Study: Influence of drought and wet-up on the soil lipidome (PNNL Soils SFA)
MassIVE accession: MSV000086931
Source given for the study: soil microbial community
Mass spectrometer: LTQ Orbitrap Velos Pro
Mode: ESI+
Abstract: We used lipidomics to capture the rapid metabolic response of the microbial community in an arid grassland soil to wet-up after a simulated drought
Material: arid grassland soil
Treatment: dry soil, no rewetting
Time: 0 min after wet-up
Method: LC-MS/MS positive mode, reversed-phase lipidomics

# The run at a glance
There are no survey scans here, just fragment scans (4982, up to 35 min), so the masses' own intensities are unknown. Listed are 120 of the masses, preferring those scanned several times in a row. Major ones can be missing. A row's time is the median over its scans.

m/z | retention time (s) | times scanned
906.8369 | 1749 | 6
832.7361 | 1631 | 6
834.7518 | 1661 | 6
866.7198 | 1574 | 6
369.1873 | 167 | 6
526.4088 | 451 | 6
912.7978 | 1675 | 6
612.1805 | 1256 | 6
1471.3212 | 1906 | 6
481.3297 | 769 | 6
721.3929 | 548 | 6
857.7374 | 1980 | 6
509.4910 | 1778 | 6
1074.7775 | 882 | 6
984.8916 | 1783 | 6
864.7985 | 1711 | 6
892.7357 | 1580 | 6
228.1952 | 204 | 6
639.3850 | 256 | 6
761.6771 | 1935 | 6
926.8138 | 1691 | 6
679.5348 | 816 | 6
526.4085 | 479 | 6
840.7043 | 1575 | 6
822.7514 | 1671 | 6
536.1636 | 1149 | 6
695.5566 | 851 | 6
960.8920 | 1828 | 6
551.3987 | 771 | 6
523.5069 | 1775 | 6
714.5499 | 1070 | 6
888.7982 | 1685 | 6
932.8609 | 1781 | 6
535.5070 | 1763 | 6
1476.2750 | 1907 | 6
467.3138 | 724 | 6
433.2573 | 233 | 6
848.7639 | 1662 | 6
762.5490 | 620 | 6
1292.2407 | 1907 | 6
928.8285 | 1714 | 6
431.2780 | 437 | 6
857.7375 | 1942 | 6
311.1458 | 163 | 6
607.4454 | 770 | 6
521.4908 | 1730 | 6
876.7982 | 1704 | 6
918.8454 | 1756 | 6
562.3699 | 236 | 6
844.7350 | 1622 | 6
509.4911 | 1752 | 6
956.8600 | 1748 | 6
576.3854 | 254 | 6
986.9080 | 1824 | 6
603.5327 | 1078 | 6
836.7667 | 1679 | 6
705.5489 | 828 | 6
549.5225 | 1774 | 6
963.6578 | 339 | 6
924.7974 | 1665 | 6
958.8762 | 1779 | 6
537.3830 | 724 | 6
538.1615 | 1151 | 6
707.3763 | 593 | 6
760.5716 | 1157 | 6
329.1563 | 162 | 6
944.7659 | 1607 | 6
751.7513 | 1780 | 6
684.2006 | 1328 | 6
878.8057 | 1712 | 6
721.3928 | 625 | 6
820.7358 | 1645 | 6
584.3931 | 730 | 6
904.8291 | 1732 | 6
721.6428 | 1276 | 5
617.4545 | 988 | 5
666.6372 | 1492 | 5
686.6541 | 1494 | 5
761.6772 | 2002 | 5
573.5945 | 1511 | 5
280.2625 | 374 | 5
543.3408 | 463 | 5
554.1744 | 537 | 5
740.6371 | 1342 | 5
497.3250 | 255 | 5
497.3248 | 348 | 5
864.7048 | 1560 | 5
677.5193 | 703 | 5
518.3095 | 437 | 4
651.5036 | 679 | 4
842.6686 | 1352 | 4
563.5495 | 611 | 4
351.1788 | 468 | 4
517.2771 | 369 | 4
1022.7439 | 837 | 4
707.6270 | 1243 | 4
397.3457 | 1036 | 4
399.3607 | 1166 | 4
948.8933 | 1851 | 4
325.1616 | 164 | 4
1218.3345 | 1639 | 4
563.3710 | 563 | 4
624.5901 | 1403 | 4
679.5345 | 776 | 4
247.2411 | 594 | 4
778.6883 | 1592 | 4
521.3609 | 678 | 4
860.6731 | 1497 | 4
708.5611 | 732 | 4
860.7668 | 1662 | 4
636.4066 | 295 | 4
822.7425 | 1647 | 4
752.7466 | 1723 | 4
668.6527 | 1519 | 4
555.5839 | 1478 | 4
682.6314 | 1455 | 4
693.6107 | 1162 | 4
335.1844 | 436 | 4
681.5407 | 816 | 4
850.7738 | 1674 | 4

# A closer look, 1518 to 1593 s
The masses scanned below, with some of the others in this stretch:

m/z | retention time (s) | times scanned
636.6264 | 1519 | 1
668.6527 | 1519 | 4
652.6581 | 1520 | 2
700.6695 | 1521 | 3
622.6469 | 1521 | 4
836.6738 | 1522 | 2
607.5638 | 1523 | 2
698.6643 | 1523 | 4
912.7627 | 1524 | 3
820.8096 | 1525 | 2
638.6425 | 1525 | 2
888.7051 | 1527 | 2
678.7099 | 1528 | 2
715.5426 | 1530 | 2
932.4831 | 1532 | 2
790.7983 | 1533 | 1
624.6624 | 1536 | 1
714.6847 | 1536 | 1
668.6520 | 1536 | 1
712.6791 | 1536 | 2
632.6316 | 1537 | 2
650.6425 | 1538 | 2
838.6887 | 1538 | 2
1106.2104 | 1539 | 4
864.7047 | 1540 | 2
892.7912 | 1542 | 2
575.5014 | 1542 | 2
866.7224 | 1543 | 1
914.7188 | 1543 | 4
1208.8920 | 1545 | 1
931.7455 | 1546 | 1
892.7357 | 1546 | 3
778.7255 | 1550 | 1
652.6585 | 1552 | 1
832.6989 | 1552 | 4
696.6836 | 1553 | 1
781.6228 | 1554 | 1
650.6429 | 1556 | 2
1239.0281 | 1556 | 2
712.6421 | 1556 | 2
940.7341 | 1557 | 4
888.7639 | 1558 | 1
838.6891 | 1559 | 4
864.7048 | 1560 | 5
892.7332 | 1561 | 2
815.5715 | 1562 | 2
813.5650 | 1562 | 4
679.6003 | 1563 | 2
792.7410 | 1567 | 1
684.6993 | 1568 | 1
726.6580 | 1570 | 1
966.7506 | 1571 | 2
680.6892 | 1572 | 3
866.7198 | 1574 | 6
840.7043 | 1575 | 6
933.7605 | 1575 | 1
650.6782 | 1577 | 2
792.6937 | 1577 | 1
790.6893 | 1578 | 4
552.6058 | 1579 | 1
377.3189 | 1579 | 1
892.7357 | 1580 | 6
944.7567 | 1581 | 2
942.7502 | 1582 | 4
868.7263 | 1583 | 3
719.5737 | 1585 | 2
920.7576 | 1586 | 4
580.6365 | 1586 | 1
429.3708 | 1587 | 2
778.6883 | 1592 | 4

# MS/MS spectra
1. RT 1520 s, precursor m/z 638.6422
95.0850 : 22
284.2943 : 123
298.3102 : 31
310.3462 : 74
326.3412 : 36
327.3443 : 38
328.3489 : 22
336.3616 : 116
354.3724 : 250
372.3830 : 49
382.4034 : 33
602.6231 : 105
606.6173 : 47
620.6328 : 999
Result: Probably Cer 41:0;O2, C41H83NO3, as [M+H]+. Confidence 0.78.
Fragment ions: m/z 620.6328 C41H82NO2+ (loss of H2O) | m/z 606.6173 C40H80NO2+ (loss of CH4O) | m/z 602.6231 C41H80NO+ (loss of 2 H2O) | m/z 372.3830 C23H50NO2+ | m/z 354.3724 C23H48NO+ | m/z 336.3616 C23H46N+ | m/z 310.3462 C21H44N+ | m/z 284.2943 C18H38NO+

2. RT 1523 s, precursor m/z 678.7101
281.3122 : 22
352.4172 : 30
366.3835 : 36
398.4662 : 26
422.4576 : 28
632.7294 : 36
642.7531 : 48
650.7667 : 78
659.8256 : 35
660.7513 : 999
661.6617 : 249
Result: Ion formula probably C45H92NO2+. A better scan would help confirm this.

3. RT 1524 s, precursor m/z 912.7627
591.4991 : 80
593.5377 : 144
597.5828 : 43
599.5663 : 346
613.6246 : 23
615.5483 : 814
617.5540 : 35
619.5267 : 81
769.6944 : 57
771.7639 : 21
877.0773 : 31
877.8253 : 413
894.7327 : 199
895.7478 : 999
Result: Composition C57H102NO7+; not identified further. A better scan would help confirm this.

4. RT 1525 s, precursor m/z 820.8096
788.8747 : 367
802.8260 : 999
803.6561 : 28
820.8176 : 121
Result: Composition C53H106NO4+; not identified further. A better scan would help confirm this. Some main peaks are unassigned, so the spectrum may be mixed.

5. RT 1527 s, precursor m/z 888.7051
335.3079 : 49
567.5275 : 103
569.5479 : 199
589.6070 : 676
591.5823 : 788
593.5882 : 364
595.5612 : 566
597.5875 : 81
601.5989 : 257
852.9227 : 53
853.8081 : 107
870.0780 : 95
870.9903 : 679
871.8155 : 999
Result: Ion formula probably C57H94NO6+.

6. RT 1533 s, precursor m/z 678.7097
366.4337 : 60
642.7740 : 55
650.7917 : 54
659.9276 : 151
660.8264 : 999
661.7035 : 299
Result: Likely inorganic or metal-containing ion. Confidence 0.80.

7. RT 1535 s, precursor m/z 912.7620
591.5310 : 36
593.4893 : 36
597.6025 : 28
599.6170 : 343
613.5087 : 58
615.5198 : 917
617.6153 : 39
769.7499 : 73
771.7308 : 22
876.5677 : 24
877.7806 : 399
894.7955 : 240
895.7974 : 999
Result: Composition C57H102NO7+; not identified further. A better scan would help confirm this.

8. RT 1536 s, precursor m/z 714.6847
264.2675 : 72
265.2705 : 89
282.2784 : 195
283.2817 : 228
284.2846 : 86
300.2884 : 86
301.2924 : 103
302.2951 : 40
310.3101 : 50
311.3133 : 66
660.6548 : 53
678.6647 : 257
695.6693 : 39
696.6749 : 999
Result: Ion formula probably C44H90NO5+. What was isolated is the M+2 isotope of that ion.

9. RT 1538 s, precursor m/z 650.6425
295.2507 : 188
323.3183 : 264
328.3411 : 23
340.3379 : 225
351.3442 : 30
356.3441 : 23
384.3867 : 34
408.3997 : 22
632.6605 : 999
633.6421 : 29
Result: Composition C42H84NO3+; not identified further. A better scan would help confirm this.

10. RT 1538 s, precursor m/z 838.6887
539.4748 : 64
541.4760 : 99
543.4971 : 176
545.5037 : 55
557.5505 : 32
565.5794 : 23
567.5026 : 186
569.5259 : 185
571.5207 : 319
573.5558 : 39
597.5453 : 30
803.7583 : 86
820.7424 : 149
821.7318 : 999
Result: Ion formula probably C53H92NO6+. Some main peaks are unassigned, so the spectrum may be mixed.

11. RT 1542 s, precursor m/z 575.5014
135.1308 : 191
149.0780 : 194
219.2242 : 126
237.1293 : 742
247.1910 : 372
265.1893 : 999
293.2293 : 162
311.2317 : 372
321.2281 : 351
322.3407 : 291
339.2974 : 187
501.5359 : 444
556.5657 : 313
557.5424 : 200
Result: Ion formula probably C37H67O4+. A better scan would help confirm this.

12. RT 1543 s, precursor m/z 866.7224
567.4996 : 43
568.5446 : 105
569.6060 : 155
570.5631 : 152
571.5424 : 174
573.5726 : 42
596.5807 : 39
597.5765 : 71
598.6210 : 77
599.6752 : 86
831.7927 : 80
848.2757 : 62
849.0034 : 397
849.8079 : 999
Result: Composition C55H96NO6+; not identified further. A better scan would help confirm this. Some main peaks are unassigned, so the spectrum may be mixed.

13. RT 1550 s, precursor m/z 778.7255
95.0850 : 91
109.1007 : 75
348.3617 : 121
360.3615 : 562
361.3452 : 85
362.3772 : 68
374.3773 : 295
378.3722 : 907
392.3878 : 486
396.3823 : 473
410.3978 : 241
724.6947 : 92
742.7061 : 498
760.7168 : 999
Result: Tentatively the lipid Cer 49:2;O4 (C49H95NO5, [M+H]+). Confidence 0.65.
Fragment ions: m/z 760.7168 C49H94NO4+ (loss of H2O) | m/z 742.7061 C49H92NO3+ (loss of 2 H2O) | m/z 724.6947 C49H90NO2+ (loss of 3 H2O) | m/z 410.3978 C26H52NO2+ | m/z 396.3823 C25H50NO2+ | m/z 392.3878 C26H50NO+ | m/z 378.3722 C25H48NO+ | m/z 374.3773 C26H48N+ | m/z 362.3772 C25H48N+ | m/z 361.3452 C25H45O+ | m/z 360.3615 C25H46N+ | m/z 348.3617 C24H46N+ | m/z 109.1007 C8H13+ | m/z 95.0850 C7H11+

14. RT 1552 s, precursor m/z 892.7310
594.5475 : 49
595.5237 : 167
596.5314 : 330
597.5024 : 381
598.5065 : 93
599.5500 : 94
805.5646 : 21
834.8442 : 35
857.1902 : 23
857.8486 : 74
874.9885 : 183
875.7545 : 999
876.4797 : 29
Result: Ion formula probably C57H98NO6+. A better scan would help confirm this. Some main peaks are unassigned, so the spectrum may be mixed.

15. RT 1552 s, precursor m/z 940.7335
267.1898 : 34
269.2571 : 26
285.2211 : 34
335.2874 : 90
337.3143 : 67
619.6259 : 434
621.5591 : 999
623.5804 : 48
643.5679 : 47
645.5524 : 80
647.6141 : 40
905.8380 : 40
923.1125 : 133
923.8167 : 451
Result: Composition C61H98NO6+; not identified further. Confidence 0.98. Class: Glycerolipids. A better scan would help confirm this.
Fragment ions: m/z 621.5591 C43H73O2+

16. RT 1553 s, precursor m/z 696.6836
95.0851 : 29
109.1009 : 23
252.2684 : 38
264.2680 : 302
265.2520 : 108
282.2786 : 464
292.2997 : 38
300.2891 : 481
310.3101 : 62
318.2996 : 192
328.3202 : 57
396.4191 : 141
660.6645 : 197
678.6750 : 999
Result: Tentatively the lipid Cer 44:0;O3 (C44H89NO4, [M+H]+). Confidence 0.67.
Fragment ions: m/z 678.6750 C44H88NO3+ (loss of H2O) | m/z 660.6645 C44H86NO2+ (loss of 2 H2O) | m/z 396.4191 C26H54NO+ | m/z 328.3202 C20H42NO2+ | m/z 318.2996 C18H40NO3+ | m/z 310.3101 C20H40NO+ | m/z 300.2891 C18H38NO2+ | m/z 282.2786 C18H36NO+ | m/z 265.2520 C18H33O+ | m/z 264.2680 C18H34N+

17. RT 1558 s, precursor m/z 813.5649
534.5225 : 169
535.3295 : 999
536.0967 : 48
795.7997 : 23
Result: C53H73N4O3+; most likely C53H72N4O3 as [M+H]+. No structure assigned. A better scan would help confirm this. Confidence 0.77.
Candidates for C53H72N4O3 [M+H]+, with the chance of each: C=CC1=C(C)C2=NC1=CC1=NC(=CC3=C(C)C4=C(O)CC(=C5NC(=C2)C(C)C5CCC(=O)OCC=C(C)CCCC(C)CCCC(C)CCCC(C)C)C4=N3)C(CC)=C1C, p=0.33 | other, p=0.67
Fragment ions: m/z 535.3295 C36H43N2O2+

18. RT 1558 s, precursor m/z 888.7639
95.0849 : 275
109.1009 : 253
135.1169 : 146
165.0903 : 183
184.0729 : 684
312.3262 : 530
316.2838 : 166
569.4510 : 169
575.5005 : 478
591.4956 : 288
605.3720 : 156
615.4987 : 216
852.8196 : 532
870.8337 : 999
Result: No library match. Formula: undetermined. Fragments with one fitting formula: 135.1169 C10H15+, 109.1009 C8H13+, 95.0849 C7H11+.

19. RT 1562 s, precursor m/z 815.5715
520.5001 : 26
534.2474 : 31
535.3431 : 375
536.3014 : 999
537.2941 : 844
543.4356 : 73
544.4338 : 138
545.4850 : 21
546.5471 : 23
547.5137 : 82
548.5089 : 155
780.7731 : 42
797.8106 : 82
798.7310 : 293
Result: C53H73N4O3+; most likely C53H72N4O3 as [M+H]+. No structure assigned. What was isolated is the M+2 isotope of that ion. Confidence 0.70.

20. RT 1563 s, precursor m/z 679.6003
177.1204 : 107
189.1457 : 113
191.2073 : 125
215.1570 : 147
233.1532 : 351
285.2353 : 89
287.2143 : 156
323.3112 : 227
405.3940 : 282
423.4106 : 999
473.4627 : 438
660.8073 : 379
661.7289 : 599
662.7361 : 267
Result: Ion formula probably C46H79O3+. A better scan would help confirm this.

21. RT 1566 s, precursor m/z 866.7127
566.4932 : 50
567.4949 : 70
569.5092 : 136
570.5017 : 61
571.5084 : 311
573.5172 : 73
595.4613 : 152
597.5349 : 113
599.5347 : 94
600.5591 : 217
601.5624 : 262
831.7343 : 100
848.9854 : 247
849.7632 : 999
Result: Ion formula probably C55H94NO6+. What was isolated is the M+2 isotope of that ion.

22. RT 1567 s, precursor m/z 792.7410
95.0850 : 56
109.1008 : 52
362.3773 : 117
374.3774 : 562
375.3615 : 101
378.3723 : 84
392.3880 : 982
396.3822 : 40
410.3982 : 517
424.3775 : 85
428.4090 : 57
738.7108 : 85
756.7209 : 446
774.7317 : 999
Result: Tentatively the lipid Cer 50:2;O4 (C50H97NO5, [M+H]+). Confidence 0.69.
Fragment ions: m/z 774.7317 C50H96NO4+ (loss of H2O) | m/z 756.7209 C50H94NO3+ (loss of 2 H2O) | m/z 738.7108 C50H92NO2+ (loss of 3 H2O) | m/z 428.4090 C26H54NO3+ | m/z 424.3775 C26H50NO3+ | m/z 410.3982 C26H52NO2+ | m/z 392.3880 C26H50NO+ | m/z 378.3723 C25H48NO+ | m/z 375.3615 C26H47O+ | m/z 374.3774 C26H48N+ | m/z 362.3773 C25H48N+ | m/z 109.1008 C8H13+ | m/z 95.0850 C7H11+

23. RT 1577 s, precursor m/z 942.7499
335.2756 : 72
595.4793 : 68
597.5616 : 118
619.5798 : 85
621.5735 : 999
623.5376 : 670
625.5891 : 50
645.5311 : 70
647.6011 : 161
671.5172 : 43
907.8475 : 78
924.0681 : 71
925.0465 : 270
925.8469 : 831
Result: Ion formula probably C61H100NO6+. A better scan would help confirm this.

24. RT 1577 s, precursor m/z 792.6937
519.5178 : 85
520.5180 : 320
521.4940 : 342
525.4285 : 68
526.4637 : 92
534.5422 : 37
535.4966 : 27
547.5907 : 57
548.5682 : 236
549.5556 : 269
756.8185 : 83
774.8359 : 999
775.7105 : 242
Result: Ion formula probably C49H92NO6+. What was isolated is the M+2 isotope of that ion.

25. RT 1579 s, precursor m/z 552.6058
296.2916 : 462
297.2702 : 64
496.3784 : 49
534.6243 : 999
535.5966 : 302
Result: Ion formula probably C37H78NO+. A better scan would help confirm this.

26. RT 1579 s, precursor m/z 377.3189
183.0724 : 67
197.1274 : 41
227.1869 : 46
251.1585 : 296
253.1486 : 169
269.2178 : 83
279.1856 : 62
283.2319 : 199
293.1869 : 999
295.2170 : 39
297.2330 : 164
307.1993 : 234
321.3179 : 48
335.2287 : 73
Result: Composition C28H41+; not identified further. A better scan would help confirm this. Some main peaks are unassigned, so the spectrum may be mixed.

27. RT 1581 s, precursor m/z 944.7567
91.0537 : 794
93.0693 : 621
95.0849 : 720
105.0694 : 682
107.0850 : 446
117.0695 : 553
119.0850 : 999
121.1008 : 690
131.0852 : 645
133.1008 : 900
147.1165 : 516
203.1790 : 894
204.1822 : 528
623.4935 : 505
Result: Ion formula probably C61H100NO6+.

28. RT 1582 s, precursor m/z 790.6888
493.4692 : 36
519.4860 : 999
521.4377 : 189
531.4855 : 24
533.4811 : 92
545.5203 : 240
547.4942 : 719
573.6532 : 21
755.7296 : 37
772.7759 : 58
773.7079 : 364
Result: Ion formula probably C49H92NO6+.

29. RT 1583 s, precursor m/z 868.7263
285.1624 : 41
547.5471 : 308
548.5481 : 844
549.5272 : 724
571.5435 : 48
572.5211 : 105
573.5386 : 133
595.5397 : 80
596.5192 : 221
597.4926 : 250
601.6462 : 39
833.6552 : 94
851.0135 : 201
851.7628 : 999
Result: Ion formula probably C55H96NO6+. What was isolated is the M+2 isotope of that ion.

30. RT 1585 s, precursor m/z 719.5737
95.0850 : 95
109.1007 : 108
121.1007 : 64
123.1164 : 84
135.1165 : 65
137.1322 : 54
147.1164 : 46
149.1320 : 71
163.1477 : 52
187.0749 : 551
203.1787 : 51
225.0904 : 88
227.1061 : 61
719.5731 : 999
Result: C51H75O2+; most likely C51H74O2 as [M+H]+. No structure assigned. Confidence 0.75.
Candidates for C51H74O2 [M+H]+, with the chance of each: CC(C)=CCCC(C)=CCCC(C)=CCCC(C)=CCCC(C)=CCCC(C)=CCCC(C)=CCCC(C)CCC1=C(C)C(=O)c2ccccc2C1=O, p=0.29 | other, p=0.71
Fragment ions: m/z 719.5731 C51H75O2+ (precursor) | m/z 227.1061 C15H15O2+ | m/z 225.0904 C15H13O2+ | m/z 203.1787 C15H23+ | m/z 187.0749 C12H11O2+ | m/z 163.1477 C12H19+ | m/z 149.1320 C11H17+ | m/z 147.1164 C11H15+ | m/z 137.1322 C10H17+ | m/z 135.1165 C10H15+ | m/z 123.1164 C9H15+ | m/z 121.1007 C9H13+ | m/z 109.1007 C8H13+ | m/z 95.0850 C7H11+

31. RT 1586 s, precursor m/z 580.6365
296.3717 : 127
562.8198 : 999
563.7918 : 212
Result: Likely inorganic or metal-containing ion. A better scan would help confirm this. Confidence 0.78.

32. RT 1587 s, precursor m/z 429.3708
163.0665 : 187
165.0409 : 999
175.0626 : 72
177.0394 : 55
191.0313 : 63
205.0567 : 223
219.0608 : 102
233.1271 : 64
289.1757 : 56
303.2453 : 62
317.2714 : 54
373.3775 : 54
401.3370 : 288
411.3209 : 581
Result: Composition C29H49O2+; not identified further. A better scan would help confirm this. Some main peaks are unassigned, so the spectrum may be mixed.

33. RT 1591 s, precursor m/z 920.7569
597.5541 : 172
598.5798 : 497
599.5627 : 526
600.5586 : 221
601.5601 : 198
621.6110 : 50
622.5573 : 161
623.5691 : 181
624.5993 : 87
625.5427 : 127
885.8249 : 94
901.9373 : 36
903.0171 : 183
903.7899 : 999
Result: Ion formula probably C59H100NO6+. What was isolated is the M+2 isotope of that ion.

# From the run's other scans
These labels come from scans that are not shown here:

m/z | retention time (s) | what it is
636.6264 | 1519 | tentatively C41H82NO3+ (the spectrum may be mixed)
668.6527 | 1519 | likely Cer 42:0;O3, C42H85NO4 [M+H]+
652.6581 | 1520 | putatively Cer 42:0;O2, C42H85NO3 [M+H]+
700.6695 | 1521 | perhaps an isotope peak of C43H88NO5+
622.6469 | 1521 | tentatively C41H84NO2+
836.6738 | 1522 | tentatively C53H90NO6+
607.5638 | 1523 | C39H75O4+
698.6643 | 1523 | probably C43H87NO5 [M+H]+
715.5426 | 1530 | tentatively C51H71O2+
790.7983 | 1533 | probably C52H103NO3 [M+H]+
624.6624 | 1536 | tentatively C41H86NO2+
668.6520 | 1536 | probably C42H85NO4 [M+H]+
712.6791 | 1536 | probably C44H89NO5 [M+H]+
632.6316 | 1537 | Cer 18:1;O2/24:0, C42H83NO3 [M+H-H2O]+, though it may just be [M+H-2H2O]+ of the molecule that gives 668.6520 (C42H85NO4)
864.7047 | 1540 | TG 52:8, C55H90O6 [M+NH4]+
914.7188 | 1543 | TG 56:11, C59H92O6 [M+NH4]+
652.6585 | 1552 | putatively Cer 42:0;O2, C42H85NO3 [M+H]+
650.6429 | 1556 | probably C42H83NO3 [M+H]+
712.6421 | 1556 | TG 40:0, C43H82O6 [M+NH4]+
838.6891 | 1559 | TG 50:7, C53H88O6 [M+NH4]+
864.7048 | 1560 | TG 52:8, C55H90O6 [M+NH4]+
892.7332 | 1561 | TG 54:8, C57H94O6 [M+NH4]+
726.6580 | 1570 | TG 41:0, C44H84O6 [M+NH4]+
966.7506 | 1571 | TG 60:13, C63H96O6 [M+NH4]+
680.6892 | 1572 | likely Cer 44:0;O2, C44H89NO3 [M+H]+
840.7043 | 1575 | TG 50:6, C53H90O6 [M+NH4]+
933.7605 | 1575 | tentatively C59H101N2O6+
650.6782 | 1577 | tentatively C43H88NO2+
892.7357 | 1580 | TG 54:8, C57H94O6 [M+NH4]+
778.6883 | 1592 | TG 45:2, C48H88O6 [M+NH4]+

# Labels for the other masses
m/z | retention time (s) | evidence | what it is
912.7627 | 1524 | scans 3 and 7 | probably C57H102NO7+
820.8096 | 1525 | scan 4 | probably C53H106NO4+ (the spectrum may be mixed)
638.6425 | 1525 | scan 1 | likely Cer 41:0;O2, C41H83NO3 [M+H]+
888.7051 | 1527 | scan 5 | tentatively C57H94NO6+
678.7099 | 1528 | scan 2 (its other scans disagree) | tentatively C45H92NO2+
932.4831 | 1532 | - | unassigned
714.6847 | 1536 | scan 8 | perhaps an isotope peak of C44H90NO5+
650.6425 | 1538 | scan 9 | probably C42H84NO3+
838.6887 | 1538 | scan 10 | tentatively C53H92NO6+ (the spectrum may be mixed)
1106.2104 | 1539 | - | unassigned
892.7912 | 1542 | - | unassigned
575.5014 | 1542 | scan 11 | tentatively C37H67O4+
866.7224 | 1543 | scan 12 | probably C55H96NO6+ (the spectrum may be mixed)
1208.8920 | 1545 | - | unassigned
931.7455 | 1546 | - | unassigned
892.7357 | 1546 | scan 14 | tentatively C57H98NO6+ (the spectrum may be mixed)
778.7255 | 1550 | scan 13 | tentatively Cer 49:2;O4, C49H95NO5 [M+H]+
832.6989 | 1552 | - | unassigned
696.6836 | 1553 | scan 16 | tentatively Cer 44:0;O3, C44H89NO4 [M+H]+
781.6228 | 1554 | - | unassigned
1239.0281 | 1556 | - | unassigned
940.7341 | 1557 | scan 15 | probably C61H98NO6+
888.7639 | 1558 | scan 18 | unassigned
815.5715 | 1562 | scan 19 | perhaps an isotope peak of C53H73N4O3+
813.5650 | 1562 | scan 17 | probably C53H72N4O3 [M+H]+
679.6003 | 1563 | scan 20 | tentatively C46H79O3+
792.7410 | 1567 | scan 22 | tentatively Cer 50:2;O4, C50H97NO5 [M+H]+
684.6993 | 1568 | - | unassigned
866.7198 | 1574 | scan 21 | perhaps an isotope peak of C55H94NO6+
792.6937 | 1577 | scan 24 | perhaps an isotope peak of C49H92NO6+
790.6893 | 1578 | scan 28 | tentatively C49H92NO6+
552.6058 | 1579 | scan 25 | tentatively C37H78NO+
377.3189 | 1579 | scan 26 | probably C28H41+ (the spectrum may be mixed)
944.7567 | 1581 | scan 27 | perhaps an isotope peak of C61H100NO6+
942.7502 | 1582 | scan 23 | tentatively C61H100NO6+
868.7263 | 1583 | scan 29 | perhaps an isotope peak of C55H96NO6+
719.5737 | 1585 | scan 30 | probably C51H74O2 [M+H]+
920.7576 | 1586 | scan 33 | perhaps an isotope peak of C59H100NO6+
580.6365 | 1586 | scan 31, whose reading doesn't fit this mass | unassigned
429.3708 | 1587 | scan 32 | probably C29H49O2+ (the spectrum may be mixed)